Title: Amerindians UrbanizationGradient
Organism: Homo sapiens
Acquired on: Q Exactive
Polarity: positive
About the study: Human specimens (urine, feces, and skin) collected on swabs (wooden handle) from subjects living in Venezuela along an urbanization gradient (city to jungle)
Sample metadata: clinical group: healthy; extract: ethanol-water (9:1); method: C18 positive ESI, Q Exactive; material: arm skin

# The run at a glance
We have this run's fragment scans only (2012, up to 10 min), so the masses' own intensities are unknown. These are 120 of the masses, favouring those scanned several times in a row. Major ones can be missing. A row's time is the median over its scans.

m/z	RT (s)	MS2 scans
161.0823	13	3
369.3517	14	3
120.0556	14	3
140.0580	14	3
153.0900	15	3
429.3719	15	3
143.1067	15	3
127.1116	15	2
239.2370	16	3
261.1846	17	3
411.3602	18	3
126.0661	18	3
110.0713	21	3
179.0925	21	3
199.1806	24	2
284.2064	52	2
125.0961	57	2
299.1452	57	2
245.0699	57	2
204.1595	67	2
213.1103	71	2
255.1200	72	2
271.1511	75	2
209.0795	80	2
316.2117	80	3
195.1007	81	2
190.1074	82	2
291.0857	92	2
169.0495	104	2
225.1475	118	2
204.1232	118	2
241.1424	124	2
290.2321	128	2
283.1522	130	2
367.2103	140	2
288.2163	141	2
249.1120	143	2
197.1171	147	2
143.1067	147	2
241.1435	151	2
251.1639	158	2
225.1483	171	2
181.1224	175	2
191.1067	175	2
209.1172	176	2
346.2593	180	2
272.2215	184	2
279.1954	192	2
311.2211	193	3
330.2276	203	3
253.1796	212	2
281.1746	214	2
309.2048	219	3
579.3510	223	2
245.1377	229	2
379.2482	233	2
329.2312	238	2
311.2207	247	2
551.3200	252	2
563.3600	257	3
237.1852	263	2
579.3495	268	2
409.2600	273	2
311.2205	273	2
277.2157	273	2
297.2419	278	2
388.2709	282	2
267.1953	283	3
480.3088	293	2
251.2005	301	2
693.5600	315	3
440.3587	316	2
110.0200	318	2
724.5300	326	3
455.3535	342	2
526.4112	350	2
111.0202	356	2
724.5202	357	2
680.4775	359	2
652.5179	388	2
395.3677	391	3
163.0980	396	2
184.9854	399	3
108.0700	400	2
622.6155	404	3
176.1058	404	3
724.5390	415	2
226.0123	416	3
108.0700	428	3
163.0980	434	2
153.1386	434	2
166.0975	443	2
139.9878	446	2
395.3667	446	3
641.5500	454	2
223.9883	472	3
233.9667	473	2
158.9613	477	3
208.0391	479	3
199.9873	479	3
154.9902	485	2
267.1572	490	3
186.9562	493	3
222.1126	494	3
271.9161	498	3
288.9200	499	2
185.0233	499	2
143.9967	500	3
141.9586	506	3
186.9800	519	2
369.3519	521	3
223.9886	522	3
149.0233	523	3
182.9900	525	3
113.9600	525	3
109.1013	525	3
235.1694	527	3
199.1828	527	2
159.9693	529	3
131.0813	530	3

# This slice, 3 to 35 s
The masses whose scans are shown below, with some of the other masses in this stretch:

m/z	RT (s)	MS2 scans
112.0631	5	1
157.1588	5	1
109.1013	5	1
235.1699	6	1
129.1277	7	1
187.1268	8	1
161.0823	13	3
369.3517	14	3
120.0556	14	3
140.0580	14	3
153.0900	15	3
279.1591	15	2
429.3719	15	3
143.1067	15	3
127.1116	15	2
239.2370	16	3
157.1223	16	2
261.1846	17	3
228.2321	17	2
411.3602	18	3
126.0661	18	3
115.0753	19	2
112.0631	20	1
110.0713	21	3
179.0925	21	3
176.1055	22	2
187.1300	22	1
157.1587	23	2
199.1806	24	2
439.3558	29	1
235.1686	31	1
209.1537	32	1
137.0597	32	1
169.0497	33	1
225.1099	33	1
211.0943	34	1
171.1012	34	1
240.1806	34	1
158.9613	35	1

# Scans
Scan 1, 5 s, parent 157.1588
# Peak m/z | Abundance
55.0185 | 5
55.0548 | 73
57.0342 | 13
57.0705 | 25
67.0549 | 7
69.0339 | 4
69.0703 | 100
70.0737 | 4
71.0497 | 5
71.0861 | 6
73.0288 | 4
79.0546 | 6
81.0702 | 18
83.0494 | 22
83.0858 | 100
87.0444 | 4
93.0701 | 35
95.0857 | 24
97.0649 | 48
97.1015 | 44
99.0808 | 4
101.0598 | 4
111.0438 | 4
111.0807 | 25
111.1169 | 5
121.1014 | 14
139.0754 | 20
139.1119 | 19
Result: C10H21O+; most likely C10H20O as [M+H]+. No structure assigned. (p = 1.00).
Annotated peaks:
- m/z 55.0548 C4H7+
- m/z 57.0342 C3H5O+
- m/z 57.0705 C4H9+
- m/z 67.0549 C5H7+
- m/z 69.0703 C5H9+ (loss of C5H12O)
- m/z 71.0497 C4H7O+ (loss of C6H14)
- m/z 71.0861 C5H11+ (loss of C5H10O)
- m/z 81.0702 C6H9+
- m/z 83.0858 C6H11+ (loss of C4H10O)
- m/z 95.0857 C7H11+
- m/z 97.1015 C7H13+ (loss of C3H8O)
- m/z 99.0808 C6H11O+ (loss of C4H10)
- m/z 111.1169 C8H15+ (loss of C2H6O)

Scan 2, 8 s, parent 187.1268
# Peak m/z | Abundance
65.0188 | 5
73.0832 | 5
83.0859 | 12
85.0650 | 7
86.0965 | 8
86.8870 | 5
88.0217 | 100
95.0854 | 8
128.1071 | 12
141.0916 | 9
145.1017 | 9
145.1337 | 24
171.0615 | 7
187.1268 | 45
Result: Tentatively 3-cyclohexyl-1,1-dimethylthiourea, CN(C)C(=S)NC1CCCCC1 (C9H18N2S, [M+H]+). (p = 0.60).
Annotated peaks:
- m/z 83.0859 C6H11+
- m/z 86.0965 C5H12N+
- m/z 88.0217 C3H6NS+ (loss of C6H13N)
- m/z 95.0854 C7H11+ (loss of C2H8N2S)
- m/z 187.1268 C9H19N2S+ precursor
Possible structures for C9H18N2S [M+H]+ (probability):
- 3-cyclohexyl-1,1-dimethylthiourea, CN(C)C(=S)NC1CCCCC1, p=60%
- something else, p=40%

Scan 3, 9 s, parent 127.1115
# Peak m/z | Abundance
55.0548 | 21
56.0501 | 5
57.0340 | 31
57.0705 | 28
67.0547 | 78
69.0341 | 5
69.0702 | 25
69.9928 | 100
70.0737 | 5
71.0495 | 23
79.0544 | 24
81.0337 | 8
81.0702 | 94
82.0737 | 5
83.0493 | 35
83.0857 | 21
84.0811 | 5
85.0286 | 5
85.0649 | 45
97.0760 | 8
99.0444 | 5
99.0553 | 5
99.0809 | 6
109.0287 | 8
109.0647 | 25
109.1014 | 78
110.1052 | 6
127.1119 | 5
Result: C8H15O+; most likely C8H14O as [M+H]+. No structure assigned. (p = 0.85).
Annotated peaks:
- m/z 55.0548 C4H7+ (loss of C4H8O)
- m/z 57.0340 C3H5O+ (loss of C5H10)
- m/z 57.0705 C4H9+ (loss of C4H6O)
- m/z 67.0547 C5H7+ (loss of C3H8O)
- m/z 69.0341 C4H5O+ (loss of C4H10)
- m/z 69.0702 C5H9+ (loss of C3H6O)
- m/z 71.0495 C4H7O+ (loss of C4H8)
- m/z 79.0544 C6H7+
- m/z 81.0702 C6H9+ (loss of C2H6O)
- m/z 83.0493 C5H7O+ (loss of C3H8)
- m/z 83.0857 C6H11+ (loss of C2H4O)
- m/z 85.0649 C5H9O+ (loss of C3H6)
- m/z 99.0809 C6H11O+ (loss of C2H4)
- m/z 109.1014 C8H13+ (loss of H2O)
- m/z 127.1119 C8H15O+ precursor
Possible structures for C8H14O [M+H]+ (probability):
- Oct-1-en-3-one, C=CC(=O)CCCCC, p=10%
- something else, p=90%

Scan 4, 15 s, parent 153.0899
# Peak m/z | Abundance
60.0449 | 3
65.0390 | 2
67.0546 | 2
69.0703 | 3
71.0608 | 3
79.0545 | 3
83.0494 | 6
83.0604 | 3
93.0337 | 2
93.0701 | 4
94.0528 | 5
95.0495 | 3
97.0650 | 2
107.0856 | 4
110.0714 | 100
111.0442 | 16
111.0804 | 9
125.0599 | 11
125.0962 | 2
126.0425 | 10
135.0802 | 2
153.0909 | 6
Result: C9H13O2+; most likely C9H12O2 as [M+H]+. No structure assigned.

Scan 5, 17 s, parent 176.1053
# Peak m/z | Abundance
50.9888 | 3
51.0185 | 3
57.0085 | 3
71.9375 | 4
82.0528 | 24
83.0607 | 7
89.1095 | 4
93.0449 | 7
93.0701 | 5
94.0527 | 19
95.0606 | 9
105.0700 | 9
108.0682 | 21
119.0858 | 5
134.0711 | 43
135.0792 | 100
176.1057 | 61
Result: Best ion formula, uncertain: C9H15NNaO+. Another ion of the same compound would help confirm this.

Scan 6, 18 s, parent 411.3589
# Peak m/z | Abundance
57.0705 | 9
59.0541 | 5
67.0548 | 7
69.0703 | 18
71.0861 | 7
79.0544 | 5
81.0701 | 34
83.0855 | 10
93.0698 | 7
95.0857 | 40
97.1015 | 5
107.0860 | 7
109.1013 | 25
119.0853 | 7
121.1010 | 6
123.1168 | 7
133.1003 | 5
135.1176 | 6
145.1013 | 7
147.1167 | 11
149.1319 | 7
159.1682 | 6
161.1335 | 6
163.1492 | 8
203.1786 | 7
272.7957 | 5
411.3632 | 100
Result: By mass alone: 163.1492 C12H19+, 161.1335 C12H17+, 149.1319 C11H17+, 147.1167 C11H15+, 145.1013 C11H13+, 135.1176 C10H15+, 123.1168 C9H15+, 119.0853 C9H11+, 109.1013 C8H13+, 107.0860 C8H11+, 97.1015 C7H13+, 95.0857 C7H11+, 93.0698 C7H9+, 83.0855 C6H11+, 81.0701 C6H9+, 79.0544 C6H7+, 71.0861 C5H11+, 69.0703 C5H9+, 67.0548 C5H7+, 57.0705 C4H9+.

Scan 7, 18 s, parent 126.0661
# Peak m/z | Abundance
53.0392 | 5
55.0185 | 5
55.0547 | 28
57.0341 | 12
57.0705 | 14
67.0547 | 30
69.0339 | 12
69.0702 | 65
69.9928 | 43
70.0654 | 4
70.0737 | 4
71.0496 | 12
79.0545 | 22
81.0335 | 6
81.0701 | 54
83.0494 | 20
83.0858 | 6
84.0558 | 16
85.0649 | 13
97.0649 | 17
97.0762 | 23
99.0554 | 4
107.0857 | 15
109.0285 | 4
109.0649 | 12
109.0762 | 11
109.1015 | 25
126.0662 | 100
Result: Composition C5H8N3O+; not identified further. A better scan would help confirm this.

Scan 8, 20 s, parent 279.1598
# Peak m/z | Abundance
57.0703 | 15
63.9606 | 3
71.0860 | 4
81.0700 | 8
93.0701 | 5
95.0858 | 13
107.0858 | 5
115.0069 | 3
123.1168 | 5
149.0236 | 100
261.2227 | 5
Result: C16H23O4+; most likely C16H22O4 as [M+H]+. No structure assigned. (p = 0.95).
Annotated peaks:
- m/z 57.0703 C4H9+
- m/z 81.0700 C6H9+
- m/z 93.0701 C7H9+
- m/z 95.0858 C7H11+
- m/z 107.0858 C8H11+
- m/z 123.1168 C9H15+
- m/z 149.0236 C8H5O3+

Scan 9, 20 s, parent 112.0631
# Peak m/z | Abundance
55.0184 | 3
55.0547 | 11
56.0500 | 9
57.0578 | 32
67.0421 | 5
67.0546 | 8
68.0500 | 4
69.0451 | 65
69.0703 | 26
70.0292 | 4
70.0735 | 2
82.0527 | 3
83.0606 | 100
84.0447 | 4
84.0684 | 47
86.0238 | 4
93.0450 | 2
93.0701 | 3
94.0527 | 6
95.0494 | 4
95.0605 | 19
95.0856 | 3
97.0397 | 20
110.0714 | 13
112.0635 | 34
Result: Neutral losses: CO to 84.0684. By mass alone: 97.0397 C4H5N2O+, 95.0605 C5H7N2+, 83.0606 C4H7N2+, 69.0451 C3H5N2+, 67.0546 C5H7+, 56.0500 C3H6N+, 55.0547 C4H7+.

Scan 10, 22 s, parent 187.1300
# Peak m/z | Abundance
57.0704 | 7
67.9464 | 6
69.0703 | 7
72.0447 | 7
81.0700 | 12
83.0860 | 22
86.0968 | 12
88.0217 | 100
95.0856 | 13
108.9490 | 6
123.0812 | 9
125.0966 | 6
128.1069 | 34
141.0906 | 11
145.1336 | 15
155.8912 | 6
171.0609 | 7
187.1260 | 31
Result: Reads as inorganic or metal-containing ion. A better scan would help confirm this. (p = 0.78)

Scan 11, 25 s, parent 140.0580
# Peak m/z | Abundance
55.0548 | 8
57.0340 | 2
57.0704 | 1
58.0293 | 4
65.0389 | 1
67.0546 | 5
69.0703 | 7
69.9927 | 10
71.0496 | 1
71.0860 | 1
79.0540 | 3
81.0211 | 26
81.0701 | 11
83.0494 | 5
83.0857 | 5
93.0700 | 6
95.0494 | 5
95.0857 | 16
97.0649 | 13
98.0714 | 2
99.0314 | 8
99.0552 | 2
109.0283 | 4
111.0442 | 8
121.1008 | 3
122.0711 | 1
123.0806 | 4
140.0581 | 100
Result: By mass alone: 111.0442 C6H7O2+, 99.0552 C4H7N2O+, 95.0494 C6H7O+, 83.0494 C5H7O+, 79.0540 C6H7+, 71.0496 C4H7O+, 67.0546 C5H7+.

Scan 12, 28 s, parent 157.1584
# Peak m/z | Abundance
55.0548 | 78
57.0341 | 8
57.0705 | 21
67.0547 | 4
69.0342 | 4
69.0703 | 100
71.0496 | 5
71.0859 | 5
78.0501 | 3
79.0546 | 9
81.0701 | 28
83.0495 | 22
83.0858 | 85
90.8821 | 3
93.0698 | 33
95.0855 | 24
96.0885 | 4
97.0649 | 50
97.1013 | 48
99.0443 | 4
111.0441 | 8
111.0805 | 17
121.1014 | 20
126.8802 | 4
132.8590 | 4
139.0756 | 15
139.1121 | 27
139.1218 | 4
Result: C10H21O+; most likely C10H20O as [M+H]+. No structure assigned. (p = 1.00).
Annotated peaks:
- m/z 55.0548 C4H7+
- m/z 57.0341 C3H5O+
- m/z 57.0705 C4H9+
- m/z 69.0703 C5H9+ (loss of C5H12O)
- m/z 71.0496 C4H7O+ (loss of C6H14)
- m/z 71.0859 C5H11+ (loss of C5H10O)
- m/z 81.0701 C6H9+
- m/z 83.0858 C6H11+ (loss of C4H10O)
- m/z 95.0855 C7H11+
- m/z 97.1013 C7H13+ (loss of C3H8O)

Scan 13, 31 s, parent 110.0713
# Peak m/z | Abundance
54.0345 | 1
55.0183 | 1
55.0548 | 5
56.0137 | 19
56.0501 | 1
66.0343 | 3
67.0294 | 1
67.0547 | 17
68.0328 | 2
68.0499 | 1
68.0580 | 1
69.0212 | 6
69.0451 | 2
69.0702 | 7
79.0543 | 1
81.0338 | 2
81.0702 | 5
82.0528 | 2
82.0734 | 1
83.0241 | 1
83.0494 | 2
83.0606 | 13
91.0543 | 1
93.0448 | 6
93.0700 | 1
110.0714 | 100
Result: C5H8N3+; most likely C5H7N3 as [M+H]+. No structure assigned.

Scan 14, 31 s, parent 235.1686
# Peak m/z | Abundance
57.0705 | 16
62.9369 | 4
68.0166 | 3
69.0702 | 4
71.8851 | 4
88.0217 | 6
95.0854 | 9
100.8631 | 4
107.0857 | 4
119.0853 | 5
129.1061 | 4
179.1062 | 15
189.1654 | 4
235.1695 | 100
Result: C15H23O2+; most likely C15H22O2 as [M+H]+. No structure assigned. (p = 0.79).
Annotated peaks:
- m/z 57.0705 C4H9+
- m/z 69.0702 C5H9+
- m/z 95.0854 C7H11+
- m/z 107.0857 C8H11+
- m/z 119.0853 C9H11+
- m/z 179.1062 C11H15O2+ (loss of C4H8)
- m/z 235.1695 C15H23O2+ precursor
Possible structures for C15H22O2 [M+H]+ (probability):
- 3,5-Ditert-butyl-4-hydroxybenzaldehyde, CC(C)(C)c1cc(C=O)cc(C(C)(C)C)c1O, p=18%
- 3,5-Di-tert-butylsalicylaldehyde, CC(C)(C)c1cc(C=O)c(O)c(C(C)(C)C)c1, p=5%
- something else, p=77%

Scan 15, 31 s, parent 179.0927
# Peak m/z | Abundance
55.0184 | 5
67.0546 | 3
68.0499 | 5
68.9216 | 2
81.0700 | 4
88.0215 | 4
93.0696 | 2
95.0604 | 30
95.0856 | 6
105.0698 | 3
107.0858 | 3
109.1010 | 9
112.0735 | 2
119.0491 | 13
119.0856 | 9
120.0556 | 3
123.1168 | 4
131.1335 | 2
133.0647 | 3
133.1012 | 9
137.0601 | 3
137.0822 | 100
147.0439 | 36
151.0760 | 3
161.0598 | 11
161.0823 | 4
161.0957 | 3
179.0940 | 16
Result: C8H11N4O+; most likely C8H10N4O as [M+H]+. No structure assigned. A better scan would help confirm this. (p = 0.76).
Annotated peaks:
- m/z 55.0184 C3H3O+
- m/z 68.0499 C4H6N+
- m/z 81.0700 C6H9+ (loss of C2H2N4O)
- m/z 95.0604 C5H7N2+ (loss of C3H4N2O)
- m/z 137.0822 C6H9N4+ (loss of C2H2O)
- m/z 179.0940 C8H11N4O+ precursor

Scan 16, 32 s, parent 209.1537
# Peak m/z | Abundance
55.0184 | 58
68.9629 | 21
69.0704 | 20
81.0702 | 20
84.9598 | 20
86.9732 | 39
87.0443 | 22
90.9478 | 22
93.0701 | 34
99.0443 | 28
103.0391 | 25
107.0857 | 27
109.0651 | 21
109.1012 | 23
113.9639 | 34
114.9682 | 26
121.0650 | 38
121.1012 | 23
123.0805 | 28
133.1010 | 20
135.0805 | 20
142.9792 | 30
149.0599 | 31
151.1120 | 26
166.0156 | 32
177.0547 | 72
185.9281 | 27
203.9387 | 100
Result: C13H21O2+; most likely C13H20O2 as [M+H]+. No structure assigned. Some main peaks are unassigned, so the spectrum may be mixed.

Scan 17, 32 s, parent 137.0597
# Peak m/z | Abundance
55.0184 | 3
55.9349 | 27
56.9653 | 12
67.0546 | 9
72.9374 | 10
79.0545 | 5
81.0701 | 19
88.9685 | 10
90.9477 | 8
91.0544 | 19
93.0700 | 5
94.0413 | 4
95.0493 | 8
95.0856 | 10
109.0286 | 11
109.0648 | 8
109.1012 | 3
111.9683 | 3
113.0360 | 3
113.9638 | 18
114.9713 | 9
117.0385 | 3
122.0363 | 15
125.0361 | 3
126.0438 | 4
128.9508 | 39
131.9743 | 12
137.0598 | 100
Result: C8H9O2+; most likely C8H8O2 as [M+H]+. No structure assigned.

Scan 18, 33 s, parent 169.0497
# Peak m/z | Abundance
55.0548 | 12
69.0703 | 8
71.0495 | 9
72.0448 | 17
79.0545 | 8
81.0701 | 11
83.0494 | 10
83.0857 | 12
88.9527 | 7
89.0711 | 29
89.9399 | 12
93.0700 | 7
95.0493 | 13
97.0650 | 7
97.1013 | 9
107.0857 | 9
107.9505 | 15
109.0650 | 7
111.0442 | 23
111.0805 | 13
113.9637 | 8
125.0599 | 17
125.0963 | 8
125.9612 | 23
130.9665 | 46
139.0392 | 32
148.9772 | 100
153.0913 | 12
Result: C8H9O4+; most likely C8H8O4 as [M+H]+. No structure assigned. Some main peaks are unassigned, so the spectrum may be mixed.

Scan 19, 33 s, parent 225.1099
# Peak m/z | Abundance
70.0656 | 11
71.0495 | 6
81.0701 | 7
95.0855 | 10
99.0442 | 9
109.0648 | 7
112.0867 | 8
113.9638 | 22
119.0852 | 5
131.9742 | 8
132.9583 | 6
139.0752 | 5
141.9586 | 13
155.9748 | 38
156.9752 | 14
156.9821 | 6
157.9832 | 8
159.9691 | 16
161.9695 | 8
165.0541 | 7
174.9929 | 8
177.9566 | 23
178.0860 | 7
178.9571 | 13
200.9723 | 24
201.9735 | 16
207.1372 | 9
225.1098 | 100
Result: By mass alone: 119.0852 C9H11+, 112.0867 C5H10N3+, 95.0855 C7H11+, 81.0701 C6H9+, 71.0495 C4H7O+, 70.0656 C4H8N+.

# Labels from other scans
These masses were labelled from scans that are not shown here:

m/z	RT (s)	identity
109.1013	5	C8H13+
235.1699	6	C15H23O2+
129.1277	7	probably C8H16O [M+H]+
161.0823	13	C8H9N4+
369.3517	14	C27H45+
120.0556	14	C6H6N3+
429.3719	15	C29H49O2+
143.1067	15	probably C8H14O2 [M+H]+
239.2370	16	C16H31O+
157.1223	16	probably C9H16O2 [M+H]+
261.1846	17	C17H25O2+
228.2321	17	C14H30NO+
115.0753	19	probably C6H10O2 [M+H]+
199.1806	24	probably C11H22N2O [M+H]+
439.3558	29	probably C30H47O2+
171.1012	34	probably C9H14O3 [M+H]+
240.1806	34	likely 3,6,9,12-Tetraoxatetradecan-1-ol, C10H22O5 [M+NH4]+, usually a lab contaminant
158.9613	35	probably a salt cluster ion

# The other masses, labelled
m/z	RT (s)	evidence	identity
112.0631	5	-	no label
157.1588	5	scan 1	probably C10H20O [M+H]+
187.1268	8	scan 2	tentatively 3-cyclohexyl-1,1-dimethylthiourea, C9H18N2S [M+H]+
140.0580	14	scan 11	no label
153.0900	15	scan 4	probably C9H12O2 [M+H]+
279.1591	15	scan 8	probably C16H22O4 [M+H]+
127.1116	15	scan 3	probably C8H14O [M+H]+
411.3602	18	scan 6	no label
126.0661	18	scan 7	probably C5H8N3O+
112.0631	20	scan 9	no label
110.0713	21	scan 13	probably C5H7N3 [M+H]+
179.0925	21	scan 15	probably C8H10N4O [M+H]+
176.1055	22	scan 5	tentatively C9H15NNaO+
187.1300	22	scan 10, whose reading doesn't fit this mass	no label
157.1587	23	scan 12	probably C10H20O [M+H]+
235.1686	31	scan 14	probably C15H22O2 [M+H]+
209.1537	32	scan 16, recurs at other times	probably C13H20O2 [M+H]+ (the spectrum may be mixed) (perhaps background, or a peak's tail)
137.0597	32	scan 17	probably C8H8O2 [M+H]+
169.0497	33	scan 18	probably C8H8O4 [M+H]+ (the spectrum may be mixed)
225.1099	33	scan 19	no label
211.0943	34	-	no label